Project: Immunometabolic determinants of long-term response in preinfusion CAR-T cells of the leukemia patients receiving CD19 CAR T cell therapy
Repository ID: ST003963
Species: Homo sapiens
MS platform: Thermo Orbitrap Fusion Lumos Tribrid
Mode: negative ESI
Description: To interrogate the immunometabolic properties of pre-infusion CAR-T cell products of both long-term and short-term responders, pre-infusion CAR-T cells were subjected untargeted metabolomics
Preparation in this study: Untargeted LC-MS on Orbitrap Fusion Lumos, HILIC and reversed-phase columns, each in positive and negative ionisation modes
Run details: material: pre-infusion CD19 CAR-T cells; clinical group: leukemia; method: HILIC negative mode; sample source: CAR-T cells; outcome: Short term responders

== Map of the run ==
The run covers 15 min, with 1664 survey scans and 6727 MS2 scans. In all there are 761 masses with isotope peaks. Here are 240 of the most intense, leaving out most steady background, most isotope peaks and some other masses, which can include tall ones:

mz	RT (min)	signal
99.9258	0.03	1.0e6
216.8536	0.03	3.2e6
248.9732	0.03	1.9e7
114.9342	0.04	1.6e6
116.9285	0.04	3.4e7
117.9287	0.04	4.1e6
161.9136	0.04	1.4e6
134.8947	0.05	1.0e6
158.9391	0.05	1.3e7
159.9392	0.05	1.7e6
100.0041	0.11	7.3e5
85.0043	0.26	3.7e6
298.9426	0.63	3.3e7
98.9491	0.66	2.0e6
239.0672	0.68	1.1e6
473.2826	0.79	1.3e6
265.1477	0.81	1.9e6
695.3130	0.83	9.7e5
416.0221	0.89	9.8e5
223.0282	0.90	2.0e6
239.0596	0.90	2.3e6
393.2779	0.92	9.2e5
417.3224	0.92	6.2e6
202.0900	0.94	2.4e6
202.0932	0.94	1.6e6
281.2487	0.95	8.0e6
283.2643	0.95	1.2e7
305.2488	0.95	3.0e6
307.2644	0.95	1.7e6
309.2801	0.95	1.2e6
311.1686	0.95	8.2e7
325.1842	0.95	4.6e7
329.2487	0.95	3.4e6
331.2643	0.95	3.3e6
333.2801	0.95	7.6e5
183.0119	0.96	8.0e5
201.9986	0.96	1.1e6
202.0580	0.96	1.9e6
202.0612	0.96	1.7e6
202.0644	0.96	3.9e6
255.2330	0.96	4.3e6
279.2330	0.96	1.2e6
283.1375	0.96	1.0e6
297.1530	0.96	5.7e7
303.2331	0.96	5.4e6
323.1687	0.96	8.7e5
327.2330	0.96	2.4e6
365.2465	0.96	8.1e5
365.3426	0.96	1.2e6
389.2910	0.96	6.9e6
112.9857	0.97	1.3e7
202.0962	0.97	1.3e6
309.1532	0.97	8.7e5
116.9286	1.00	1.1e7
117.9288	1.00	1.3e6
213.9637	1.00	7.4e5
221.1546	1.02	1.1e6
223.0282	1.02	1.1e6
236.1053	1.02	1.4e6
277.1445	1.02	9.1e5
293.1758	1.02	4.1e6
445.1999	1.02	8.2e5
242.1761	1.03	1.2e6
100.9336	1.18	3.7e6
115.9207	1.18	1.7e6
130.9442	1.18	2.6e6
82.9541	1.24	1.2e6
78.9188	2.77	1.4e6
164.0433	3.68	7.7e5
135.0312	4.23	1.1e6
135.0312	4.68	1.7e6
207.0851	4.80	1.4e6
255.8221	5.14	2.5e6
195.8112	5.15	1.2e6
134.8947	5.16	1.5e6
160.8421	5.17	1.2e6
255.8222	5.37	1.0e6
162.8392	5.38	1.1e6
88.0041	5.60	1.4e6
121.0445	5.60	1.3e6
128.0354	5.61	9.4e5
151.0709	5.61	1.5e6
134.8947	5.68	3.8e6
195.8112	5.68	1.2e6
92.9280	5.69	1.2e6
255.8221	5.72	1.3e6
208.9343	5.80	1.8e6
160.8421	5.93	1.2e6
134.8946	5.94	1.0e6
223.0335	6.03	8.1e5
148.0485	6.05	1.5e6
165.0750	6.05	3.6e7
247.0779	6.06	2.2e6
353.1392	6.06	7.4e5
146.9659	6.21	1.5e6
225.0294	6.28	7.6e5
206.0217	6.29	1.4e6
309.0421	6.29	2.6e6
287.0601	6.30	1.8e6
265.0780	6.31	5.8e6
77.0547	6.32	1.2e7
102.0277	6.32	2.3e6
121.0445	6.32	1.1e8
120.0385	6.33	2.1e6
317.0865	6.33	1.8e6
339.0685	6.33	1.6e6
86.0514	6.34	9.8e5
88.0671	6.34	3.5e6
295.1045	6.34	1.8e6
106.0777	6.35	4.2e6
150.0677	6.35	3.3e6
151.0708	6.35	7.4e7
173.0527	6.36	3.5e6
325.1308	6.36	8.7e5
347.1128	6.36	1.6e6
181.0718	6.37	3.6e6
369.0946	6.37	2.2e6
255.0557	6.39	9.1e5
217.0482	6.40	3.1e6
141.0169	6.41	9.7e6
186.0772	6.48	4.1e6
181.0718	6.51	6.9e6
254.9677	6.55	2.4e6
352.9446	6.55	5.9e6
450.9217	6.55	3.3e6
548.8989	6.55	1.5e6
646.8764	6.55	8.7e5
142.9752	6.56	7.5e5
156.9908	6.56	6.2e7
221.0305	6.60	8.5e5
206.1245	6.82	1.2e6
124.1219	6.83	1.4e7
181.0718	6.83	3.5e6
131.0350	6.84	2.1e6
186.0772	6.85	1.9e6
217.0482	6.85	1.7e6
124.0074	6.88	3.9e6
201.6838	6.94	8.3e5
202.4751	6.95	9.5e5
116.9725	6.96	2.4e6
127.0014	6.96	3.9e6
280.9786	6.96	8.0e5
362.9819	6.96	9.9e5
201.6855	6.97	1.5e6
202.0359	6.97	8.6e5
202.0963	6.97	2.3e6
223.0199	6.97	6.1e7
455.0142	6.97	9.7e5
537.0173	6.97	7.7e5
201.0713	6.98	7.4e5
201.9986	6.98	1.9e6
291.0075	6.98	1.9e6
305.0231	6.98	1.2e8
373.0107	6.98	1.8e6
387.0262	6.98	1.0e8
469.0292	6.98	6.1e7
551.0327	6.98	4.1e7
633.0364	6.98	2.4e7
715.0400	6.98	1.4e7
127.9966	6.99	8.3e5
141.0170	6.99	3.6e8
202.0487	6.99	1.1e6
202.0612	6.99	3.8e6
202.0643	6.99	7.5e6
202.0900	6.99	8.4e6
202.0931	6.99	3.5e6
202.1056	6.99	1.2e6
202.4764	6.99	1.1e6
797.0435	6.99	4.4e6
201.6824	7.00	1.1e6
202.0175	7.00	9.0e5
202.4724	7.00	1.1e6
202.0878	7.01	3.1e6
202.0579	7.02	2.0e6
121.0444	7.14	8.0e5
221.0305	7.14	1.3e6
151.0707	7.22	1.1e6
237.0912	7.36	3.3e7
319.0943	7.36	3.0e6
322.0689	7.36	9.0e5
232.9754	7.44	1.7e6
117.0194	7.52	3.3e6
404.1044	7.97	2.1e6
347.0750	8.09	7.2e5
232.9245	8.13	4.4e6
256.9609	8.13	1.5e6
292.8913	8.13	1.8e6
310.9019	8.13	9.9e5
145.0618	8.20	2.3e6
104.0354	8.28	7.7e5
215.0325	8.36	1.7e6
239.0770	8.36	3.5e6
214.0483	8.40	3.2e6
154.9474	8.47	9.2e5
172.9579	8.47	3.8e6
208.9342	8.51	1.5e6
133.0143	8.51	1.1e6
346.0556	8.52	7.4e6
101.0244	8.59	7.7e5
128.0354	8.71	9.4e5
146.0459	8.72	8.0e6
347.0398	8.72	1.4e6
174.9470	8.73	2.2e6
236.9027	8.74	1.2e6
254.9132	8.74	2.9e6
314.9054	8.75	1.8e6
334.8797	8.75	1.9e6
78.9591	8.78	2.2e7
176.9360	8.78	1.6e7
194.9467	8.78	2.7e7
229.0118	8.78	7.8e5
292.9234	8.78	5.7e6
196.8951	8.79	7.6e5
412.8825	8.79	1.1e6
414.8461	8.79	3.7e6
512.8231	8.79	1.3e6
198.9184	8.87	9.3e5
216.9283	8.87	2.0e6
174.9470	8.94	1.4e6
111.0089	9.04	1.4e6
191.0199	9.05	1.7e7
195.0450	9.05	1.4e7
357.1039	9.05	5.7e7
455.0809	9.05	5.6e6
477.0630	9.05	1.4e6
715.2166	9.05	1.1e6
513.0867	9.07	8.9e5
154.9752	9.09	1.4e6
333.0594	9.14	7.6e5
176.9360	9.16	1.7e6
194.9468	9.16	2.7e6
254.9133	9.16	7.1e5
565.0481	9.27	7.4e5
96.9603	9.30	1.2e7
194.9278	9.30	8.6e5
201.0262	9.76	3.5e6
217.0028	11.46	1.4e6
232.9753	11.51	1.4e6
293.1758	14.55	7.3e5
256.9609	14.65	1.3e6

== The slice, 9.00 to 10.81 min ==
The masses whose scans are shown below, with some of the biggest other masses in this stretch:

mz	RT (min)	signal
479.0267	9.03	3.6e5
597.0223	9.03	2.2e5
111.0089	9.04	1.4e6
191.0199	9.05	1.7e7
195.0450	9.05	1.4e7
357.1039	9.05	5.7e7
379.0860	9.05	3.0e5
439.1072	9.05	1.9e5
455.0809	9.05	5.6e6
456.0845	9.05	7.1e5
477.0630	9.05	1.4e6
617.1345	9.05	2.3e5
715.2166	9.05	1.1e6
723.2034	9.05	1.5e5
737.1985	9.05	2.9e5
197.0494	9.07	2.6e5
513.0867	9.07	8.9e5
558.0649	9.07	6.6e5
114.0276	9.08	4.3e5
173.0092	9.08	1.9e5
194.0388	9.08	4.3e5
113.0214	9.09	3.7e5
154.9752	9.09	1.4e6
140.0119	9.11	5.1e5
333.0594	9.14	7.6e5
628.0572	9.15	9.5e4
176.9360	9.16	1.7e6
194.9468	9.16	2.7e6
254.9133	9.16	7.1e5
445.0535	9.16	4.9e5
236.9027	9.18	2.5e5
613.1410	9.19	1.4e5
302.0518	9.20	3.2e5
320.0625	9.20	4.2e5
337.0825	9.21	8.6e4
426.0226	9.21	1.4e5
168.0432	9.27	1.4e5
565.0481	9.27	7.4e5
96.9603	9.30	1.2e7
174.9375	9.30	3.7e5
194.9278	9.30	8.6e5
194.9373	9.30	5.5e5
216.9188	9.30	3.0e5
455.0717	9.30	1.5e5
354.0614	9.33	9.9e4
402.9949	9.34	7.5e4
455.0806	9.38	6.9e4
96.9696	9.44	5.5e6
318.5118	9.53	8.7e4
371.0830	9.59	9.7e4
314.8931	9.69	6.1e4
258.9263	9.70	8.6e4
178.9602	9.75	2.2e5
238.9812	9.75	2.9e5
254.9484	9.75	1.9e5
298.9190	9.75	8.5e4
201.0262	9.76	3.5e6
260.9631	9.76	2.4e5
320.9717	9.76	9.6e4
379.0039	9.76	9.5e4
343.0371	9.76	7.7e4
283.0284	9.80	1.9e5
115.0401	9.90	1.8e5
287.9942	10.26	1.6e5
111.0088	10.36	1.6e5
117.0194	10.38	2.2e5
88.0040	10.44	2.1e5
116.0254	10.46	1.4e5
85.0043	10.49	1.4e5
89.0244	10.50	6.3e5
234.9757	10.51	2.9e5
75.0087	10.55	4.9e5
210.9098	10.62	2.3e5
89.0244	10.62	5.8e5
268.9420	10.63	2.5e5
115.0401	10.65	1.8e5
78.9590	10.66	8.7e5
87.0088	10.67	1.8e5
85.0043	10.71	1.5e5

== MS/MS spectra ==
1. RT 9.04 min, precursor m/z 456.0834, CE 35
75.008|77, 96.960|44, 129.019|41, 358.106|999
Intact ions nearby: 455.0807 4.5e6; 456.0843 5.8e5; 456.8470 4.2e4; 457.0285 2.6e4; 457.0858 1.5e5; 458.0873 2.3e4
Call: Mass differences fit H3PO4 to 358.106. By mass alone: 75.008 C2H3O3-.

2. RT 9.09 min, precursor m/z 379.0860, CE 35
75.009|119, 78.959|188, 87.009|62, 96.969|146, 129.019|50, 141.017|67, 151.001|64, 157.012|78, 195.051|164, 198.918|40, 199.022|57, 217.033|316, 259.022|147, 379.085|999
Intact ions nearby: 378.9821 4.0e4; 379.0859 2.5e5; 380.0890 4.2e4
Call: Likely Lactobionic acid, O=C(O)C(O)C(O)C(OC1OC(CO)C(O)C(O)C1O)C(O)CO or a close isomer (C12H22O12, [M+Na-2H]-). This ion alone may not settle the call. Confidence 0.88.
Peak assignments: 379.085 C12H20NaO12- precursor; 217.033 C6H10NaO7-; 199.022 C6H8NaO6-; 195.051 C6H11O7-; 157.012 C4H6NaO5-; 151.001 C5H4NaO4-; 141.017 C4H6NaO4-; 129.019 C5H5O4-; 87.009 C3H3O3-; 75.009 C2H3O3-

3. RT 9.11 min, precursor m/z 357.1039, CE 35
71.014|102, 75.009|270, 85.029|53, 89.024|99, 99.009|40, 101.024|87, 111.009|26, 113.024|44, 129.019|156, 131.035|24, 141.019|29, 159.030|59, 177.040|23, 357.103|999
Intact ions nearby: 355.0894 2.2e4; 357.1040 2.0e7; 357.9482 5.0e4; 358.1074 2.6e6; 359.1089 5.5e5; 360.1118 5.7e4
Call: Elutes with scan 2, and the two masses fit one molecule, C12H22O12, as [M+Na-2H]- there and [M-H]- here. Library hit: Lactobionic acid; C12H22O12; [M-H]-; O=C(O)C(O)C(O)C(OC1OC(CO)C(O)C(O)C1O)C(O)CO. Isomers are not excluded. (Lipids and lipid-like molecules > Fatty Acyls).
Peak assignments: 357.103 C12H21O12- precursor; 177.040 C6H9O6-; 159.030 C6H7O5-; 141.019 C6H5O4-; 131.035 C5H7O4-; 129.019 C5H5O4-; 113.024 C5H5O3-; 111.009 C5H3O3-; 101.024 C4H5O3-; 99.009 C4H3O3-; 89.024 C3H5O3-; 85.029 C4H5O2-; 75.009 C2H3O3-; 71.014 C3H3O2-

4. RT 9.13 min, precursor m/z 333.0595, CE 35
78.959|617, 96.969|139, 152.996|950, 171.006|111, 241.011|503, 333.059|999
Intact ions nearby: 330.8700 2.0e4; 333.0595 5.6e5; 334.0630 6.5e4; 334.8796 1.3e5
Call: Ion C9H18O11P-, likely [M-H]- of C9H19O11P; structure open. Confidence 1.00.
Peak assignments: 333.059 C9H18O11P- precursor; 241.011 C6H10O8P-; 171.006 C3H8O6P-; 152.996 C3H6O5P-; 96.969 H2O4P-; 78.959 O3P-
Candidates for C9H19O11P [M-H]-, with the chance of each: Glycerylphosphoinositol, O=P(O)(OCC(O)CO)OC1C(O)C(O)C(O)C(O)C1O, p=49%; O=P(O)(OCC(O)CO)OC1OC(CO)C(O)C(O)C1O, p=7%; O=P(O)(OC(CO)CO)OC1C(O)C(O)C(O)C(O)C1O (in silico), p=3%; not listed, p=41%

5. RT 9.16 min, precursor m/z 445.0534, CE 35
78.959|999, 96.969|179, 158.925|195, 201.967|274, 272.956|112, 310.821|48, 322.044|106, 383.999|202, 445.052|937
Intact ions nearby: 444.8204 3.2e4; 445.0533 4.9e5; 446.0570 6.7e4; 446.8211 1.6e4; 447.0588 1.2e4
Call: Neutral formula C11H20N4O11P2 ([M-H]-); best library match Cdp-ethanolamine, SMILES NCCOP(=O)(O)OP(=O)(O)OCC1OC(n2ccc(N)nc2=O)C(O)C1O. (Nucleosides, nucleotides, and analogues > Pyrimidine nucleotides).
Peak assignments: 445.052 C11H19N4O11P2- precursor; 383.999 C9H12N3O10P2- (*P(=O)(O)OP(=O)(O)OCC1OC(n2ccc(N)nc2=O)C(O)C1O); 322.044 C9H13N3O8P- (*OP(=O)(O)OCC1OC(n2ccc(N)nc2=O)C(O)C1O); 272.956 C5H7O9P2-; 201.967 C2H6NO6P2-; 96.969 H2O4P- dihydrogen phosphate; 78.959 O3P- metaphosphate

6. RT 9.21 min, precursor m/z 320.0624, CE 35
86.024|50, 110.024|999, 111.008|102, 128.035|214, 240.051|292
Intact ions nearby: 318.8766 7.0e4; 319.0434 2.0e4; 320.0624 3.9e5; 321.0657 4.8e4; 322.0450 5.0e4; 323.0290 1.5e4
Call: Tentatively O=C(O)CCC(NC(=O)C(O)(CC(=O)O)CC(=O)O)C(=O)O or a related isomer (C11H15NO10, [M-H]-). Confidence 0.51. Class: Carboxylic acids and derivatives.
Peak assignments: 240.051 C10H10NO6-; 128.035 C5H6NO3-; 111.008 C5H3O3-; 110.024 C5H4NO2-; 86.024 C3H4NO2-

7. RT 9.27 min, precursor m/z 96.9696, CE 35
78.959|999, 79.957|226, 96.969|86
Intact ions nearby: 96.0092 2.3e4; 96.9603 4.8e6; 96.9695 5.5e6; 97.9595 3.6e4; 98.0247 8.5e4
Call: The ion is H2O4P-. Possibly formed in the source. Confidence 0.97.
Peak assignments: 96.969 H2O4P- precursor; 78.959 O3P-

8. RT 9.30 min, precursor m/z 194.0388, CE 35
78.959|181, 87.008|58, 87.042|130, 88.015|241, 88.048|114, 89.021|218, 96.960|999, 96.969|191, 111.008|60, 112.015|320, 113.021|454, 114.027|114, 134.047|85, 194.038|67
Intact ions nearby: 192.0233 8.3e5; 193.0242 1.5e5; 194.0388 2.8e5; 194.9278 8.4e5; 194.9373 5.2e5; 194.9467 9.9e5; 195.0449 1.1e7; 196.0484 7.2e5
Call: By mass alone: 134.047 C5H4N5-.

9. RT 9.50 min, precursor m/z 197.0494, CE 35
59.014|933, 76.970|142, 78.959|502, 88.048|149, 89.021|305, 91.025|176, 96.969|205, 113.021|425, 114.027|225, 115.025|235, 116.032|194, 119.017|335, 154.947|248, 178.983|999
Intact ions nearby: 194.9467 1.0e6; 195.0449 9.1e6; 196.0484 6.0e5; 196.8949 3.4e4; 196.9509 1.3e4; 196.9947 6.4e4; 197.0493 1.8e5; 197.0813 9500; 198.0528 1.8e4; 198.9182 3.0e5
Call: By mass alone: 59.014 C2H3O2-.

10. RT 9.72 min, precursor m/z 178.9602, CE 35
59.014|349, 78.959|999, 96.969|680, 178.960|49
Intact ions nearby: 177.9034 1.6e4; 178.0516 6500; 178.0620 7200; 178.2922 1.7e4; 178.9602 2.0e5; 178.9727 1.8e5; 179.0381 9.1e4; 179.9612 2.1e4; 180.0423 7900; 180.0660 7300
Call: Reads as inorganic or metal-containing ion. Confidence 0.80. The spectrum may be mixed.

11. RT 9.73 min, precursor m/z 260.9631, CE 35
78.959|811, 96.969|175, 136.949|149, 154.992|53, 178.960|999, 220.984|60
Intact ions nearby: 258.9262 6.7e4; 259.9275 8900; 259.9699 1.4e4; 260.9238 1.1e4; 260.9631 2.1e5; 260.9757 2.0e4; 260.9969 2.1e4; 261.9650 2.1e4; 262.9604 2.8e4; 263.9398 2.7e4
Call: Reads as inorganic or metal-containing ion. Confidence 0.80.

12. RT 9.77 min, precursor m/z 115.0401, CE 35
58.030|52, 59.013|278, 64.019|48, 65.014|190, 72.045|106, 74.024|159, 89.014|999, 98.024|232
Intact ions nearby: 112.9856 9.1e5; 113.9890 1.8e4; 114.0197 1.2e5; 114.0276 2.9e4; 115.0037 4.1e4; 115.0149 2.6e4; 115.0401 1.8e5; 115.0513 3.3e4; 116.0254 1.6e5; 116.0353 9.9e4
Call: Ion formula probably C5H7O3-. Some main peaks are unassigned, so the spectrum may be mixed.

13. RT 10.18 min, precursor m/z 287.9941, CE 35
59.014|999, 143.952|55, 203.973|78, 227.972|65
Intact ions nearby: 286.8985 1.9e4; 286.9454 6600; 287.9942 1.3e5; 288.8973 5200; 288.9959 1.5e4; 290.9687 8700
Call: Candidate ion formulas, none certain: C8H8N3O5P2- 0.42. By mass alone: 59.014 C2H3O2-.

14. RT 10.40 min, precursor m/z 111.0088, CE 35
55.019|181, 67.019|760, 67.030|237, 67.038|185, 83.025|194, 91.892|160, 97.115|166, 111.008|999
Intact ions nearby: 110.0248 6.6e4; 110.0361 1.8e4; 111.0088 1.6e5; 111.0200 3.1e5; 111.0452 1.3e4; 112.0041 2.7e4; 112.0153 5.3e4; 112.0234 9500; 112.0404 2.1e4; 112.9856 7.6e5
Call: Ion C5H3O3-, likely [M-H]- of C5H4O3; structure open. Confidence 0.95.
Peak assignments: 111.008 C5H3O3- precursor; 67.019 C4H3O-; 55.019 C3H3O-
Candidates for C5H4O3 [M-H]-, with the chance of each: 5-hydroxyfuran-2-carbaldehyde, O=Cc1ccc(O)o1, p=10%; 3-Furoic acid, O=C(O)c1ccoc1, p=7%; 2-Furoic acid, O=C(O)c1ccco1, p=7%; 5-hydroxypyran-2-one, O=c1ccc(O)co1, p=6%; 2,7-dioxabicyclo[4.1.0]hept-4-en-3-one, O=C1C=CC2OC2O1, p=4%; not listed, p=66%

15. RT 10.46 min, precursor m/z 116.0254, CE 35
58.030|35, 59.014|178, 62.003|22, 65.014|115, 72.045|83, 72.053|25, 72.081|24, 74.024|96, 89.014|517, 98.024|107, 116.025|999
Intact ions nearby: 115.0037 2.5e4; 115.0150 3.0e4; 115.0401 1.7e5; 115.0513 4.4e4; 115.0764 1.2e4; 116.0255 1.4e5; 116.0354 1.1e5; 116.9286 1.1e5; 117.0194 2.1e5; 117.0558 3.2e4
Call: Ion C6H2N3-, likely [M-H]- of C6H3N3; structure open.

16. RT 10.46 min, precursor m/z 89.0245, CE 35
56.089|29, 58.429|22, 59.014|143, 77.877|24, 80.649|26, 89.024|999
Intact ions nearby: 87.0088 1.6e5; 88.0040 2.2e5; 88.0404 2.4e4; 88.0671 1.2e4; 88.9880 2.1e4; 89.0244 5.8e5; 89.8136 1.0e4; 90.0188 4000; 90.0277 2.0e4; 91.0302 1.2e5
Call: Ion C3H5O3-, likely [M-H]- of C3H6O3; structure open. This scan alone may not settle the call. Confidence 0.85.
Peak assignments: 89.024 C3H5O3- precursor; 59.014 C2H3O2-
Candidates for C3H6O3 [M-H]-, with the chance of each: Dihydroxyacetone, O=C(CO)CO, p=32%; 3-hydroxypropionic acid, O=C(O)CCO, p=7%; 2-methyloxirane-2,3-diol, CC1(O)OC1O, p=4%; not listed, p=57%

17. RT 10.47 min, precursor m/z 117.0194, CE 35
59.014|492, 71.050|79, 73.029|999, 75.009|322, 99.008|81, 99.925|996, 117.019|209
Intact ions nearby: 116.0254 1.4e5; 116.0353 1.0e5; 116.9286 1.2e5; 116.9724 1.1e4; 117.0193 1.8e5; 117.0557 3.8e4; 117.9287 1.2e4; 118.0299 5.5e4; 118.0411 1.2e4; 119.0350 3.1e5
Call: [M-H]- of C4H6O4; best candidate, uncertain: Succinic acid, O=C(O)CCC(=O)O. Confidence 0.63.
Peak assignments: 117.019 C4H5O4- precursor; 99.008 C4H3O3-; 75.009 C2H3O3-; 73.029 C3H5O2-; 59.014 C2H3O2-
Candidates for C4H6O4 [M-H]-, with the chance of each: Succinic acid, O=C(O)CCC(=O)O, p=63%; not listed, p=37%

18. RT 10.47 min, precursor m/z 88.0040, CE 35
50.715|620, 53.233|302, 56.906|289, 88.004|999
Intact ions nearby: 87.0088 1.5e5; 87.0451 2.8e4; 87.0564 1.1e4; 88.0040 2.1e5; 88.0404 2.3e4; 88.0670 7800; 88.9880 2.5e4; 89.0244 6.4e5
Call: The ion is C2H2NO3-. This scan alone may not settle the call.

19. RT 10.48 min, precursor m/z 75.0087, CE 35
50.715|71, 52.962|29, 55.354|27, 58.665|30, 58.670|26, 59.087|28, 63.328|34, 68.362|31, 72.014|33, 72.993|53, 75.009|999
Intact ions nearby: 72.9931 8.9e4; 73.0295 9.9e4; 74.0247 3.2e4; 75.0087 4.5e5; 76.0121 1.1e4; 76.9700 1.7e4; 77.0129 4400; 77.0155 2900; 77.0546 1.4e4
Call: Ion C2H3O3-, likely [M-H]- of C2H4O3; structure open.

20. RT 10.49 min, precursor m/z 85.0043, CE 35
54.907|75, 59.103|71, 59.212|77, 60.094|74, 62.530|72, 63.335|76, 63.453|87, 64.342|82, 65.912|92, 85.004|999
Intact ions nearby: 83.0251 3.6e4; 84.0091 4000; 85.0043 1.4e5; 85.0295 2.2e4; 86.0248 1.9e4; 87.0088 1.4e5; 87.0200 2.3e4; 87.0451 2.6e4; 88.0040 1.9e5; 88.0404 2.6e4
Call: The ion is C2HN2O2-. This scan alone may not settle the call.

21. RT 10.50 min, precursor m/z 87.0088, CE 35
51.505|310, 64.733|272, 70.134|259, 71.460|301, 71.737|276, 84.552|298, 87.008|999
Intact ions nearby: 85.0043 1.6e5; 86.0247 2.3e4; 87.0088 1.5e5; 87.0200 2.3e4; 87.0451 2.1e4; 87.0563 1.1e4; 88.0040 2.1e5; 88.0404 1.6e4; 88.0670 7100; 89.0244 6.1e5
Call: The ion is C3H3O3-. This scan alone may not settle the call. Some main peaks are unassigned, so the spectrum may be mixed.

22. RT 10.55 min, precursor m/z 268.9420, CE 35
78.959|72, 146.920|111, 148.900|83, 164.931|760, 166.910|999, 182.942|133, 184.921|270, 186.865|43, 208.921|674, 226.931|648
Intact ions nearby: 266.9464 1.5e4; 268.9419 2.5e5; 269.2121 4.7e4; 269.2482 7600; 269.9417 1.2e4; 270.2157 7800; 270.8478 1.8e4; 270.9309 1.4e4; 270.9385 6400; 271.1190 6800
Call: Reads as inorganic or metal-containing ion. Confidence 0.80.

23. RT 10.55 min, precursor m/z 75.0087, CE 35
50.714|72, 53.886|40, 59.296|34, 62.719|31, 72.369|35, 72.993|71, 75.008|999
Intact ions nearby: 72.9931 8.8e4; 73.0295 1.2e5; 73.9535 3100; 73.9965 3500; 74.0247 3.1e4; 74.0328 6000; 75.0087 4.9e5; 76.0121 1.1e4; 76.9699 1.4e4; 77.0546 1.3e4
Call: The ion is C2H3O3-. This scan alone may not settle the call.

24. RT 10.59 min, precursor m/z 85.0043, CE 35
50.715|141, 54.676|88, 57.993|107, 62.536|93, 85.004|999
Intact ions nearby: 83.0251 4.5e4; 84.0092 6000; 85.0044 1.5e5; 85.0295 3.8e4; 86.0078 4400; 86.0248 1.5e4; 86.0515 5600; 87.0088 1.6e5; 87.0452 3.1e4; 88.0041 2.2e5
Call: The ion is C2HN2O2-. This scan alone may not settle the call.

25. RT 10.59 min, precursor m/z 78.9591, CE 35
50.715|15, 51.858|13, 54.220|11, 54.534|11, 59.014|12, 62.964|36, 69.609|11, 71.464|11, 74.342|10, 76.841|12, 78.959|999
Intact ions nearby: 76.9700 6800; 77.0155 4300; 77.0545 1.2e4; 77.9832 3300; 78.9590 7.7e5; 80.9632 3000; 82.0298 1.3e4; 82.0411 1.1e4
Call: Ion formula probably CClO2-. This scan alone may not settle the call.

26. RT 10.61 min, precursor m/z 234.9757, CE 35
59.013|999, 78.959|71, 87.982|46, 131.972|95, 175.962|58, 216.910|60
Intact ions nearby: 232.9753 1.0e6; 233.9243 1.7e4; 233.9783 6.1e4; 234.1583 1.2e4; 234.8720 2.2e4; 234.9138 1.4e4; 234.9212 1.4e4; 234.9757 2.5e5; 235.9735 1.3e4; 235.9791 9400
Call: Candidate ion formulas, none certain: C6H4ClN2O6- 0.30. By mass alone: 59.013 C2H3O2-.

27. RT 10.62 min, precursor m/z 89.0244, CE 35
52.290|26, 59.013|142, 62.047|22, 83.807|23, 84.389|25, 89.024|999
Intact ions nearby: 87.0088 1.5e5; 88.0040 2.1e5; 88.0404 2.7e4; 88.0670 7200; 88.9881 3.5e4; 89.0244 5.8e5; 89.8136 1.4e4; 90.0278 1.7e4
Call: Tentatively 3-hydroxypropionic acid, O=C(O)CCO or a related isomer (C3H6O3, [M-H]-). Confidence 0.60.
Peak assignments: 89.024 C3H5O3- precursor; 59.013 C2H3O2-
Candidates for C3H6O3 [M-H]-, with the chance of each: 3-hydroxypropionic acid, O=C(O)CCO, p=32%; oxetane-2,2-diol, OC1(O)CCO1, p=5%; 3-(hydroxymethyl)oxiran-2-ol, OCC1OC1O, p=4%; Methoxyacetic acid, COCC(=O)O, p=3%; not listed, p=56%

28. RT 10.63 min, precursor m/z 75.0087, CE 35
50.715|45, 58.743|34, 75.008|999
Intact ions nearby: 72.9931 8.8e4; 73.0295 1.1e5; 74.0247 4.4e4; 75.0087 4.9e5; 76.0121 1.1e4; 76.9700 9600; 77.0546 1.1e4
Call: The ion is C2H3O3-. This scan alone may not settle the call.

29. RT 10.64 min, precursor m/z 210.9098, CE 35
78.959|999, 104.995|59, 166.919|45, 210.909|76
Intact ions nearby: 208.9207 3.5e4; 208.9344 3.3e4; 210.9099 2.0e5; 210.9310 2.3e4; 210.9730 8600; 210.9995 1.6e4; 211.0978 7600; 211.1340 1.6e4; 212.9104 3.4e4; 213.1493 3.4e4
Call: Reads as inorganic or metal-containing ion. Confidence 0.80.

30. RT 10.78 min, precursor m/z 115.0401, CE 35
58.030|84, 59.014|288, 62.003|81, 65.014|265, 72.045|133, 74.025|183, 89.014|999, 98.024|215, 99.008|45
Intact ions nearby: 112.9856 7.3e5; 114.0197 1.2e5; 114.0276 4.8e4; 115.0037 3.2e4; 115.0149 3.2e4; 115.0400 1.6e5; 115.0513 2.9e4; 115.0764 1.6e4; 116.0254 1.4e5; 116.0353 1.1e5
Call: Ion formula probably C5H7O3-. Some main peaks are unassigned, so the spectrum may be mixed.

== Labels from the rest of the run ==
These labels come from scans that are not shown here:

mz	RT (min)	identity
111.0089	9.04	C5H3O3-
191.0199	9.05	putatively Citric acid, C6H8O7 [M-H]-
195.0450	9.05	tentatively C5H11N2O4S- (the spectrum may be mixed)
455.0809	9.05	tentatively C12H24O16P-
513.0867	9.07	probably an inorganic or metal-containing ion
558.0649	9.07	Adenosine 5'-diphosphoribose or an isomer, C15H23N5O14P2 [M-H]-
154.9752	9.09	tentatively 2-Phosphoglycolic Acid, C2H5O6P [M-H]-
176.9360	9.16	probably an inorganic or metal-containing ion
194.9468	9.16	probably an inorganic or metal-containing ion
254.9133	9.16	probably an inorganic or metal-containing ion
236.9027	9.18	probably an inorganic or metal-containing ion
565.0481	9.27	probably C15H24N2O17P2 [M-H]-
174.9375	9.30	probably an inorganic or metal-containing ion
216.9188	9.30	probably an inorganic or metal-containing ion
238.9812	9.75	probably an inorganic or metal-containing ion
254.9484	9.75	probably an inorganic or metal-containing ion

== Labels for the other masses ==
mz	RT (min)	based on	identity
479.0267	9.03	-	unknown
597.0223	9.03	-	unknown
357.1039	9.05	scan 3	putatively Lactobionic acid or an isomer, C12H22O12 [M-H]-
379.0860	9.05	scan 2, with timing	probably [M+Na-2H]- of the molecule that gives 357.1039 (putatively Lactobionic acid or an isomer)
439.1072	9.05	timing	probably [M-H+CH3COONa]- of the molecule that gives 357.1039 (putatively Lactobionic acid or an isomer)
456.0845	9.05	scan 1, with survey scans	probably an isotope peak of 455.0809
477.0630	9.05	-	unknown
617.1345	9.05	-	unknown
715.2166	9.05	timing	probably [2M-H]- of the molecule that gives 357.1039 (putatively Lactobionic acid or an isomer)
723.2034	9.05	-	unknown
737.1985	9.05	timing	probably [2M+Na-2H]- of the molecule that gives 357.1039 (putatively Lactobionic acid or an isomer)
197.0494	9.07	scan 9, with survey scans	probably an isotope peak of 195.0450
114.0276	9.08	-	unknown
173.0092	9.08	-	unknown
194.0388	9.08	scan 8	unknown
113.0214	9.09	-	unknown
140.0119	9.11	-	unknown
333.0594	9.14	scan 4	probably C9H19O11P [M-H]-
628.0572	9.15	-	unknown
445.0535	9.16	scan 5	putatively Cdp-ethanolamine, C11H20N4O11P2 [M-H]-
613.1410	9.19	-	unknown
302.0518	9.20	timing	probably [M-H-H2O]- of the molecule that gives 320.0625 (tentatively O=C(O)CCC(NC(=O)C(O)(CC(=O)O)CC(=O)O)C(=O)O or an isomer)
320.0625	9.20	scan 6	tentatively O=C(O)CCC(NC(=O)C(O)(CC(=O)O)CC(=O)O)C(=O)O or an isomer, C11H15NO10 [M-H]-
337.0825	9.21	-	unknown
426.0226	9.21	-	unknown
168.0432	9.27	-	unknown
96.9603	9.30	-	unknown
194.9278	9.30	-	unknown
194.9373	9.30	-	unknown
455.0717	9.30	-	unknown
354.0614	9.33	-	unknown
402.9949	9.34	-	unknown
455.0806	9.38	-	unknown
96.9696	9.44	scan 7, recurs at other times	probably H2O4P- (perhaps background, or a peak's tail)
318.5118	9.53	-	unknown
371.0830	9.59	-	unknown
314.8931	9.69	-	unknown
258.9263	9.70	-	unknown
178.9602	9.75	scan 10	probably an inorganic or metal-containing ion
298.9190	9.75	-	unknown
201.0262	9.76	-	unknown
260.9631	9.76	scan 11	probably an inorganic or metal-containing ion
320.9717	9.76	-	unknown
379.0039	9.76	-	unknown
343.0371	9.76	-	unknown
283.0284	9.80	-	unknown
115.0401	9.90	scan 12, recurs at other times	tentatively C5H7O3- (the spectrum may be mixed) (perhaps background, or a peak's tail)
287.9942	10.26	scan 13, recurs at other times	unknown (perhaps background, or a peak's tail)
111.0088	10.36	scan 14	probably C5H4O3 [M-H]-
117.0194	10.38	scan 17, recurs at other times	tentatively Succinic acid, C4H6O4 [M-H]- (perhaps background, or a peak's tail)
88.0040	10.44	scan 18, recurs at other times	probably C2H2NO3- (perhaps background, or a peak's tail)
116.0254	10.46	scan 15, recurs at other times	probably C6H3N3 [M-H]- (perhaps background, or a peak's tail)
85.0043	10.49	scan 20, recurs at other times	probably C2HN2O2- (perhaps background, or a peak's tail)
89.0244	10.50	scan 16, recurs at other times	probably C3H6O3 [M-H]- (perhaps background, or a peak's tail)
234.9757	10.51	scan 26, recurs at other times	unknown (perhaps background, or a peak's tail)
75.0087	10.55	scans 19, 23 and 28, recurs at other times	probably C2H4O3 [M-H]- (perhaps background, or a peak's tail)
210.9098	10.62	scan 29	probably an inorganic or metal-containing ion
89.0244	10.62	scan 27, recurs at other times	tentatively 3-hydroxypropionic acid or an isomer, C3H6O3 [M-H]- (perhaps background, or a peak's tail)
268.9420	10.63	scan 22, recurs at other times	probably an inorganic or metal-containing ion (perhaps background, or a peak's tail)
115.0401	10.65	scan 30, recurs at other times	tentatively C5H7O3- (the spectrum may be mixed) (perhaps background, or a peak's tail)
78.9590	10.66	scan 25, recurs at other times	tentatively CClO2- (perhaps background, or a peak's tail)
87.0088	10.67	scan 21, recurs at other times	probably C3H3O3- (the spectrum may be mixed) (perhaps background, or a peak's tail)
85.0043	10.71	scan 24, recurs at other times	probably C2HN2O2- (perhaps background, or a peak's tail)

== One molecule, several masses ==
- At 9.05 min, 5 masses probably come from one molecule, putatively Lactobionic acid or an isomer (C12H22O12): 357.1039 [M-H]-, 379.0860 [M+Na-2H]-, 439.1072 [M-H+CH3COONa]-, 715.2166 [2M-H]- and 737.1985 [2M+Na-2H]-.
- At 9.20 min, 2 masses probably come from one molecule, tentatively O=C(O)CCC(NC(=O)C(O)(CC(=O)O)CC(=O)O)C(=O)O or an isomer (C11H15NO10): 320.0625 [M-H]- and 302.0518 [M-H-H2O]-.